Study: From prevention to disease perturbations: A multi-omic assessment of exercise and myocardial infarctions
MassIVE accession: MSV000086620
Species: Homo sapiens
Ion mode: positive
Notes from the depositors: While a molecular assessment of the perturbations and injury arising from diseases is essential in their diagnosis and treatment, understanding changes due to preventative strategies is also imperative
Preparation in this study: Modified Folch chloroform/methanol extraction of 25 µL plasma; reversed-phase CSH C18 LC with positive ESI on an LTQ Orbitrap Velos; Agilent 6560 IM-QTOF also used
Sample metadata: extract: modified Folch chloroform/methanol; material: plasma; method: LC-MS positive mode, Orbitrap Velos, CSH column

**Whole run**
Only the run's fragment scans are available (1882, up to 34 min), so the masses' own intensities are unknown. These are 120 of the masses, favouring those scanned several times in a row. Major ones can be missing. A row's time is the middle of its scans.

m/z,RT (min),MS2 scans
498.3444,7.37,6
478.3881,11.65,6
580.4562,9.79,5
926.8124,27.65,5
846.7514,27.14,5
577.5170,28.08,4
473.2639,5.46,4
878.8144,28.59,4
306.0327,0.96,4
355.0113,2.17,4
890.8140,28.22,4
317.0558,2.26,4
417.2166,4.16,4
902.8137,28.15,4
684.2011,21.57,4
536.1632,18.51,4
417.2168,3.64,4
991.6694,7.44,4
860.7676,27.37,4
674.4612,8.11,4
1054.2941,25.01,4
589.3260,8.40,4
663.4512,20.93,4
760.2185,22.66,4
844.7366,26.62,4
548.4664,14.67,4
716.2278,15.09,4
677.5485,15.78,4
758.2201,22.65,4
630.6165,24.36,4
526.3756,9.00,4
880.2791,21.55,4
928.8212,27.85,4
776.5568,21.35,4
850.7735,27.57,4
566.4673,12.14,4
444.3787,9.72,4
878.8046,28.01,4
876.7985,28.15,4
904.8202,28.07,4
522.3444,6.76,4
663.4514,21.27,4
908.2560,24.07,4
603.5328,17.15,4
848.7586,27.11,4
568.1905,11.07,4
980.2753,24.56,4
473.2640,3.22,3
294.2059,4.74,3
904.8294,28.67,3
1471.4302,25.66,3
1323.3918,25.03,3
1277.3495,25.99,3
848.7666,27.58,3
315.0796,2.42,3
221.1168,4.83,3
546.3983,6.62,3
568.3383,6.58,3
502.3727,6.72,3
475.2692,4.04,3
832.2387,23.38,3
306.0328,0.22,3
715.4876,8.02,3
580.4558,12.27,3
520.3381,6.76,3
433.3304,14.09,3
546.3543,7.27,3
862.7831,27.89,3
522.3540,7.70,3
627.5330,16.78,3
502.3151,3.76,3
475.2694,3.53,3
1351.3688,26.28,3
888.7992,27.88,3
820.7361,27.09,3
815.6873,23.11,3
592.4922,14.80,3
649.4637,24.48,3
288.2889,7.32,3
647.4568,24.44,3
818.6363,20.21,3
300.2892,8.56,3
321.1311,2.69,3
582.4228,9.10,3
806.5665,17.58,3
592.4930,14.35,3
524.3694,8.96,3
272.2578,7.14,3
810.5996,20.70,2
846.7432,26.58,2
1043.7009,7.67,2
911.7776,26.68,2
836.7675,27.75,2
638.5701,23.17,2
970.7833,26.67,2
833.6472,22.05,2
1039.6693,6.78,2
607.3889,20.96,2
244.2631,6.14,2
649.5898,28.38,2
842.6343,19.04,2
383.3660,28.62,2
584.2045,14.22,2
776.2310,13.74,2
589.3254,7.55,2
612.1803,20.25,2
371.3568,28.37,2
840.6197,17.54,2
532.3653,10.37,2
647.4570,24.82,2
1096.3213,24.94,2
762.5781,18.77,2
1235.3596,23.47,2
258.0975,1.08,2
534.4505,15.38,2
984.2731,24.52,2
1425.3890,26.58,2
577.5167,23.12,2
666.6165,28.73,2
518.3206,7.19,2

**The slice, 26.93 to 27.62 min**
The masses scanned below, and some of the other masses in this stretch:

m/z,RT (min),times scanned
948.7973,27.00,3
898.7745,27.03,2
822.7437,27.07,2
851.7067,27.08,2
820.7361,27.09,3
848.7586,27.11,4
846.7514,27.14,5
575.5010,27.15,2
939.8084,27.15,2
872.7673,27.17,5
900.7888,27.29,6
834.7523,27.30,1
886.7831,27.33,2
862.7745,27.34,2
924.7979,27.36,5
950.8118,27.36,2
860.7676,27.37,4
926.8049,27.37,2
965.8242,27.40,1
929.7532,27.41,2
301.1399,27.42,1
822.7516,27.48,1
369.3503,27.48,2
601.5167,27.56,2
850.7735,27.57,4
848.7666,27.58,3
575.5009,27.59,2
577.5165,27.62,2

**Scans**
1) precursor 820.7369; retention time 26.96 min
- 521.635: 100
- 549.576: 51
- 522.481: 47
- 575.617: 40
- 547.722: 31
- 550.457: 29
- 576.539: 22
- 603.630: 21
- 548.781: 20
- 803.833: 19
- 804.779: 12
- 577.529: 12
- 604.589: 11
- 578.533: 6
Ion formula probably C51H98NO6+.

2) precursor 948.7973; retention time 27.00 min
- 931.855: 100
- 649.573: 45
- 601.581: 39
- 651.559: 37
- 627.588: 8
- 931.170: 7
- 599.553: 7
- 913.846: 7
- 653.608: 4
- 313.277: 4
Ion formula probably C61H106NO6+.

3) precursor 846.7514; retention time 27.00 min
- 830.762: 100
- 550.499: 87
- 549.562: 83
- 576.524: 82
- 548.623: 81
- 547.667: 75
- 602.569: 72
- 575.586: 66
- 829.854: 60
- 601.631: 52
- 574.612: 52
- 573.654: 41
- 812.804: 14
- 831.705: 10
Ion formula probably C53H100NO6+.

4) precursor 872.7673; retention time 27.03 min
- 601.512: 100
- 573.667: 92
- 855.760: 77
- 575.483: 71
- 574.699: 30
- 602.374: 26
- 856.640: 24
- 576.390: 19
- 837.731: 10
Ion formula probably C55H102NO6+.

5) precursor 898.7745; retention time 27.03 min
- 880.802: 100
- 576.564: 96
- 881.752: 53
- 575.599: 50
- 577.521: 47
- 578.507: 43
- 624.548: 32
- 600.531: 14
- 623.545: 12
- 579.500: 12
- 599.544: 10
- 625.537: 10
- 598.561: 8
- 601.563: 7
Ion formula probably C57H102NO6+. What was isolated is the M+2 isotope of that ion.

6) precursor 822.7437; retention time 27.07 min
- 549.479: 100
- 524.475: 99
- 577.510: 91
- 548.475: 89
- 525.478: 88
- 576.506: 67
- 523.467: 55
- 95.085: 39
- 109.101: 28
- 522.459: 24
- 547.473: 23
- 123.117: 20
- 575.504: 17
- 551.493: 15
Composition C51H98NO6+; not identified further. What was isolated is the M+2 isotope of that ion.

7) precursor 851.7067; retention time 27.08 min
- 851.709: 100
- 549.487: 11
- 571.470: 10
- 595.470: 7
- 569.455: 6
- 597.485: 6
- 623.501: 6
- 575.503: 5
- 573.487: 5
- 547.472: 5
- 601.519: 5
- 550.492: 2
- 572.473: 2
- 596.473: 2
Ion C53H96NaO6+, likely [M+Na]+ of C53H96O6; structure open. Class: Glycerolipids.
Annotated peaks: 547.472 C35H63O4+; 549.487 C35H65O4+; 573.487 C37H65O4+; 575.503 C37H67O4+; 595.470 C37H64NaO4+; 601.519 C39H69O4+; 623.501 C39H68NaO4+; 851.709 C53H96NaO6+ precursor

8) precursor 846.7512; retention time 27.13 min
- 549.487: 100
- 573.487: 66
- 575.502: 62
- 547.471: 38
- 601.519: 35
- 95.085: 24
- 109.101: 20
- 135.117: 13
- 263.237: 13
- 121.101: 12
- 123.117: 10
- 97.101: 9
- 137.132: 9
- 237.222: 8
Appears at about the same time as scan 7, and together they fit one molecule, C53H96O6, as [M+Na]+ there and [M+NH4]+ here. triacylglycerol; TG 50:3; C53H96O6; [M+NH4]+.
Annotated peaks: 95.085 C7H11+; 97.101 C7H13+; 109.101 C8H13+; 121.101 C9H13+; 123.117 C9H15+; 135.117 C10H15+; 137.132 C10H17+; 237.222 C16H29O+; 263.237 C18H31O+; 547.471 C35H63O4+; 549.487 C35H65O4+; 573.487 C37H65O4+; 575.502 C37H67O4+; 601.519 C39H69O4+

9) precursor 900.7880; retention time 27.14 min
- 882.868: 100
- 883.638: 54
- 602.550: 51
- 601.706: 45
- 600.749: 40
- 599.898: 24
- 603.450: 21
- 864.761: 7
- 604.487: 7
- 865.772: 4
Ion formula probably C57H104NO6+. What was isolated is the M+2 isotope of that ion.

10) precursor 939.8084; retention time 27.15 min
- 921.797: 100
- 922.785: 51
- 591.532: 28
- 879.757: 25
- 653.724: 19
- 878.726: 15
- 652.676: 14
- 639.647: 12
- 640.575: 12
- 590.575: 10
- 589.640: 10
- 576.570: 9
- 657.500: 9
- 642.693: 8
Ion formula probably C59H107N2O6+. This ion alone may not settle the call.
Annotated peaks: 576.570 C38H74NO2+; 589.640 C40H81N2+; 642.693 C45H88N+; 652.676 C46H86N+; 879.757 C56H99N2O5+; 921.797 C59H105N2O5+; 922.785 C59H104NO6+

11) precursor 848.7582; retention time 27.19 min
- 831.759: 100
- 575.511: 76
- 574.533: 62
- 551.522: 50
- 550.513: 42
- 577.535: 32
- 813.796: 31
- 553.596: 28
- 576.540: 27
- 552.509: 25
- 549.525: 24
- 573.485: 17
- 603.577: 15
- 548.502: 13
Ion formula probably C53H100NO6+. What was isolated is the M+2 isotope of that ion.

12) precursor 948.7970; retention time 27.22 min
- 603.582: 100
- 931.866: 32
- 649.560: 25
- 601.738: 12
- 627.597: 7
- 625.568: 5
Ion formula probably C61H106NO6+. This scan alone may not settle the call.

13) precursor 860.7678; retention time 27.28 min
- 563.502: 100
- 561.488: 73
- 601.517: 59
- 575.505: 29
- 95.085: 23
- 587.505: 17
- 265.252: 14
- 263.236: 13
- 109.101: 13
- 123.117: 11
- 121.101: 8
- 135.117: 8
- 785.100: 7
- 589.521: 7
triacylglycerol; TG 51:3; C54H98O6; [M+NH4]+.
Annotated peaks: 95.085 C7H11+; 109.101 C8H13+; 121.101 C9H13+; 123.117 C9H15+; 135.117 C10H15+; 263.236 C18H31O+; 265.252 C18H33O+; 561.488 C36H65O4+; 563.502 C36H67O4+; 575.505 C37H67O4+; 587.505 C38H67O4+; 601.517 C39H69O4+

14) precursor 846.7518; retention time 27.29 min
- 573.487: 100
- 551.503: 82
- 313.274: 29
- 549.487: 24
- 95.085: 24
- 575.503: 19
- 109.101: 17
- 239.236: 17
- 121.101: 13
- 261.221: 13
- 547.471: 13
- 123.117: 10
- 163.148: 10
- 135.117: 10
This mass peaks at the same time as that of scan 7, and together they fit one molecule, C53H96O6, as [M+Na]+ there and [M+NH4]+ here. Lipid: TG 50:3 (C53H96O6, [M+NH4]+).
Annotated peaks: 95.085 C7H11+; 109.101 C8H13+; 121.101 C9H13+; 123.117 C9H15+; 135.117 C10H15+; 163.148 C12H19+; 239.236 C16H31O+; 261.221 C18H29O+; 313.274 C19H37O3+; 547.471 C35H63O4+; 549.487 C35H65O4+; 551.503 C35H67O4+; 573.487 C37H65O4+; 575.503 C37H67O4+

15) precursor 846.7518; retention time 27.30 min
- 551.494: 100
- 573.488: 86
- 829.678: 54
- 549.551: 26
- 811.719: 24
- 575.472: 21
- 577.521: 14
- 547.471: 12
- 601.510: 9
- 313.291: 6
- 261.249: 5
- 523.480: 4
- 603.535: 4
This mass peaks at the same time as that of scan 7, and the two masses fit one molecule, C53H96O6, as [M+Na]+ there and [M+NH4]+ here. [M+NH4]+ of TG 50:3, C53H96O6 (rule-based lipid annotation).
Annotated peaks: 547.471 C35H63O4+; 573.488 C37H65O4+; 577.521 C37H69O4+; 603.535 C39H71O4+; 811.719 C53H95O5+

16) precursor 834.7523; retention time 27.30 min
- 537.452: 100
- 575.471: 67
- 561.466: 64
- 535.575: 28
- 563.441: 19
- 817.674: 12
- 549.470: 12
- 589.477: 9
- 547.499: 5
Ion formula probably C52H100NO6+.

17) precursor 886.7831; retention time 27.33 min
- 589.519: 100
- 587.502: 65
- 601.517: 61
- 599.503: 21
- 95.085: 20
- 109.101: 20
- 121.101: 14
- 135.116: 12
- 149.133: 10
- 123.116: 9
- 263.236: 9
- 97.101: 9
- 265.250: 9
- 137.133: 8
Level 3: TG 53:4 | C56H100O6 | [M+NH4]+.
Annotated peaks: 95.085 C7H11+; 97.101 C7H13+; 109.101 C8H13+; 121.101 C9H13+; 123.116 C9H15+; 135.116 C10H15+; 137.133 C10H17+; 149.133 C11H17+; 263.236 C18H31O+; 587.502 C38H67O4+; 589.519 C38H69O4+; 599.503 C39H67O4+; 601.517 C39H69O4+

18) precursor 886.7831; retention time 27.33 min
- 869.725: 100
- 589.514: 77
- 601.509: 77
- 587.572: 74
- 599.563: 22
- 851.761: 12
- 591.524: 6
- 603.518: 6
Composition C56H104NO6+; not identified further. This scan alone may not settle the call.

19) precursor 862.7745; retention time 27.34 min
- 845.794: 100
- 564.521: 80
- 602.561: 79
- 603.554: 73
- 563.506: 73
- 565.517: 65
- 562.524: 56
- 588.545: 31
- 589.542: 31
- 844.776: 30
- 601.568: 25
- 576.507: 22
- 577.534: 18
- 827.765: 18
Ion formula probably C54H102NO6+. What was isolated is the M+2 isotope of that ion.

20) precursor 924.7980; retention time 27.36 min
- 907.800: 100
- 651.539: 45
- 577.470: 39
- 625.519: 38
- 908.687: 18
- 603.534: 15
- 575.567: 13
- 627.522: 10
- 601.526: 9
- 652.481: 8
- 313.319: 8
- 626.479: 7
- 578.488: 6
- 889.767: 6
Composition C59H106NO6+; not identified further. Class: Glycerolipids.
Annotated peaks: 577.470 C35H63NO5+•; 603.534 C39H71O4+; 625.519 C41H69O4+; 626.479 C39H64NO5+; 907.800 C59H105NO5+•

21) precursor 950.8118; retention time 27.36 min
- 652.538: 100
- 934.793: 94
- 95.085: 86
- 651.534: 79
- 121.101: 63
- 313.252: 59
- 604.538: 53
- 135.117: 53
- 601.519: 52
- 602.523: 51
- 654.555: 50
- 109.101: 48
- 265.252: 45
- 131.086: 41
[M+NH4]+ of TG 58:7, C61H104O6 (rule-based lipid annotation).
Annotated peaks: 95.085 C7H11+; 109.101 C8H13+; 121.101 C9H13+; 131.086 C10H11+; 135.117 C10H15+; 265.252 C18H33O+; 313.252 C22H33O+; 601.519 C39H69O4+; 602.523 C39H70O4+•; 651.534 C43H71O4+; 654.555 C43H74O4+•

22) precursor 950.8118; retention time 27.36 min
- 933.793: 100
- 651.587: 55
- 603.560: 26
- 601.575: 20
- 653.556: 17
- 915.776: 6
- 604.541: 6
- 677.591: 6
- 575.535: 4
Ion formula probably C61H108NO6+. Class: Glycerolipids.
Annotated peaks: 601.575 C37H77O5+; 603.560 C39H73NO3+•; 915.776 C61H103O5+; 933.793 C61H105O6+

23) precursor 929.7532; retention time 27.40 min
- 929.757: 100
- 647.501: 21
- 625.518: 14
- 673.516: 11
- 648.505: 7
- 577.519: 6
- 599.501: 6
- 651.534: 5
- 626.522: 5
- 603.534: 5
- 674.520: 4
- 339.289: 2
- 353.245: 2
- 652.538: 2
Ion C59H102NaO6+, likely [M+Na]+ of C59H102O6; structure open. Class: Glycerolipids.
Annotated peaks: 339.289 C21H39O3+; 353.245 C22H34NaO2+; 577.519 C37H69O4+; 603.534 C39H71O4+; 673.516 C43H70NaO4+; 929.757 C59H102NaO6+ precursor

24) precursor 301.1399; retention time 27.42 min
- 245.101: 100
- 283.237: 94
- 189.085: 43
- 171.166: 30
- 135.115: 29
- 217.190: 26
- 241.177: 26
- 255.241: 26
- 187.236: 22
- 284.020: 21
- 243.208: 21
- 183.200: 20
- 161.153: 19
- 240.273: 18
Ion formula probably C16H22NaO4+.

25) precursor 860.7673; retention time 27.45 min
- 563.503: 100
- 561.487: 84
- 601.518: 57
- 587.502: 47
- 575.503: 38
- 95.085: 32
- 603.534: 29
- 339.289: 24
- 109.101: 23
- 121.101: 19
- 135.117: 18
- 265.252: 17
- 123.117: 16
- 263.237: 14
[M+NH4]+ of TG 51:3, C54H98O6 (rule-based lipid annotation).
Annotated peaks: 95.085 C7H11+; 109.101 C8H13+; 121.101 C9H13+; 123.117 C9H15+; 135.117 C10H15+; 263.237 C18H31O+; 265.252 C18H33O+; 339.289 C21H39O3+; 561.487 C36H65O4+; 563.503 C36H67O4+; 575.503 C37H67O4+; 587.502 C38H67O4+; 601.518 C39H69O4+; 603.534 C39H71O4+

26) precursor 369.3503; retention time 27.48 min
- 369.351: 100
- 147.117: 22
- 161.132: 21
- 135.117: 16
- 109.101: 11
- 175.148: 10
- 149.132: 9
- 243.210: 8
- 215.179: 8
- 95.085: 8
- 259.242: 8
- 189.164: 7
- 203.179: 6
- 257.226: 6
Composition C27H45+; not identified further. Class: Steroids and steroid derivatives.
Annotated peaks: 95.085 C7H11+; 109.101 C8H13+; 135.117 C10H15+; 147.117 C11H15+; 149.132 C11H17+; 161.132 C12H17+; 175.148 C13H19+; 189.164 C14H21+; 203.179 C15H23+; 215.179 C16H23+; 243.210 C18H27+; 257.226 C19H29+; 259.242 C19H31+; 369.351 C27H45+ precursor

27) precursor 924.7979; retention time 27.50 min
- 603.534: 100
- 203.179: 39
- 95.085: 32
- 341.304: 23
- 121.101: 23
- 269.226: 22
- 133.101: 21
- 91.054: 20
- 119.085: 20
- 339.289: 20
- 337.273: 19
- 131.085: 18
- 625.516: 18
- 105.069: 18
Comes out with scan 23, and together they fit one molecule, C59H102O6, as [M+Na]+ there and [M+NH4]+ here. triacylglycerol; TG 56:6; C59H102O6; [M+NH4]+.
Annotated peaks: 91.054 C7H7+; 95.085 C7H11+; 105.069 C8H9+; 119.085 C9H11+; 121.101 C9H13+; 131.085 C10H11+; 133.101 C10H13+; 203.179 C15H23+; 269.226 C20H29+; 337.273 C21H37O3+; 339.289 C21H39O3+; 341.304 C21H41O3+; 603.534 C39H71O4+; 625.516 C41H69O4+

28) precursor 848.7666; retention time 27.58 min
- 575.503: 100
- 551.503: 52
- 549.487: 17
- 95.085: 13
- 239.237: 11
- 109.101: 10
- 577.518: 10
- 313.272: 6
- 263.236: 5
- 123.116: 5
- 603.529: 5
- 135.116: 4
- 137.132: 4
Level 3: TG 50:2 | C53H98O6 | [M+NH4]+.
Annotated peaks: 95.085 C7H11+; 109.101 C8H13+; 123.116 C9H15+; 135.116 C10H15+; 137.132 C10H17+; 239.237 C16H31O+; 263.236 C18H31O+; 549.487 C35H65O4+; 551.503 C35H67O4+; 575.503 C37H67O4+; 577.518 C37H69O4+

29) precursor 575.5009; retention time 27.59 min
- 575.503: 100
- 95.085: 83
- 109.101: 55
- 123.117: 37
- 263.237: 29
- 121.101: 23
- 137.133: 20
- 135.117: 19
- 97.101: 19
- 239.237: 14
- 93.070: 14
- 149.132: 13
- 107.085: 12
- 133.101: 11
Ion C37H67O4+, likely [M+H-H2O]+ of C37H68O5; structure open. Class: Glycerolipids.
Annotated peaks: 93.070 C7H9+; 95.085 C7H11+; 97.101 C7H13+; 107.085 C8H11+; 109.101 C8H13+; 121.101 C9H13+; 123.117 C9H15+; 133.101 C10H13+; 135.117 C10H15+; 137.133 C10H17+; 149.132 C11H17+; 239.237 C16H31O+; 263.237 C18H31O+; 575.503 C37H67O4+ precursor

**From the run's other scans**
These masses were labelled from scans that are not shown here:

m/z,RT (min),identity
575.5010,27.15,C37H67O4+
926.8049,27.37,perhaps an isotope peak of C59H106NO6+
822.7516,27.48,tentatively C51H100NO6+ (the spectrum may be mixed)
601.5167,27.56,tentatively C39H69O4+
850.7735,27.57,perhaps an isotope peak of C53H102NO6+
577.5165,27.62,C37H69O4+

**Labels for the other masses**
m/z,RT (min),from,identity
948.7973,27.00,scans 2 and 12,tentatively C61H106NO6+
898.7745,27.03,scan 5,perhaps an isotope peak of C57H102NO6+
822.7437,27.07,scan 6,perhaps an isotope peak of C51H98NO6+
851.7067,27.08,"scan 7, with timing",probably [M+Na]+ of the molecule that gives 846.7514 (TG 50:3)
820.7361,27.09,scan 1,tentatively C51H98NO6+
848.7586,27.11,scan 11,perhaps an isotope peak of C53H100NO6+
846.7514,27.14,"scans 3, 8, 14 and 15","TG 50:3, C53H96O6 [M+NH4]+"
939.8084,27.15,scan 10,tentatively C59H107N2O6+
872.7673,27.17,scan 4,tentatively C55H102NO6+
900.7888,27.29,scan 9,perhaps an isotope peak of C57H104NO6+
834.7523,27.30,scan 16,tentatively C52H100NO6+
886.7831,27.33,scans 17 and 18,"TG 53:4, C56H100O6 [M+NH4]+"
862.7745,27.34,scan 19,perhaps an isotope peak of C54H102NO6+
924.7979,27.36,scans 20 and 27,"TG 56:6, C59H102O6 [M+NH4]+"
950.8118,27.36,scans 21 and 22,"TG 58:7, C61H104O6 [M+NH4]+"
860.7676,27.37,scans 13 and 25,"TG 51:3, C54H98O6 [M+NH4]+"
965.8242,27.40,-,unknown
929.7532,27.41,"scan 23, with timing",probably [M+Na]+ of the molecule that gives 924.7979 (TG 56:6)
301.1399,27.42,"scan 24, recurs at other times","tentatively C16H22NaO4+ (perhaps background, or a peak's tail)"
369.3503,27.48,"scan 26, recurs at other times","C27H45+ (perhaps background, or a peak's tail)"
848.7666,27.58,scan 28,"TG 50:2, C53H98O6 [M+NH4]+"
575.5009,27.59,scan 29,probably C37H68O5 [M+H-H2O]+

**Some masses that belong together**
- At 27.14 min, 2 masses probably come from one molecule, TG 50:3 (C53H96O6): 846.7514 [M+NH4]+ and 851.7067 [M+Na]+.
- At 27.36 min, 2 masses probably come from one molecule, TG 56:6 (C59H102O6): 924.7979 [M+NH4]+ and 929.7532 [M+Na]+.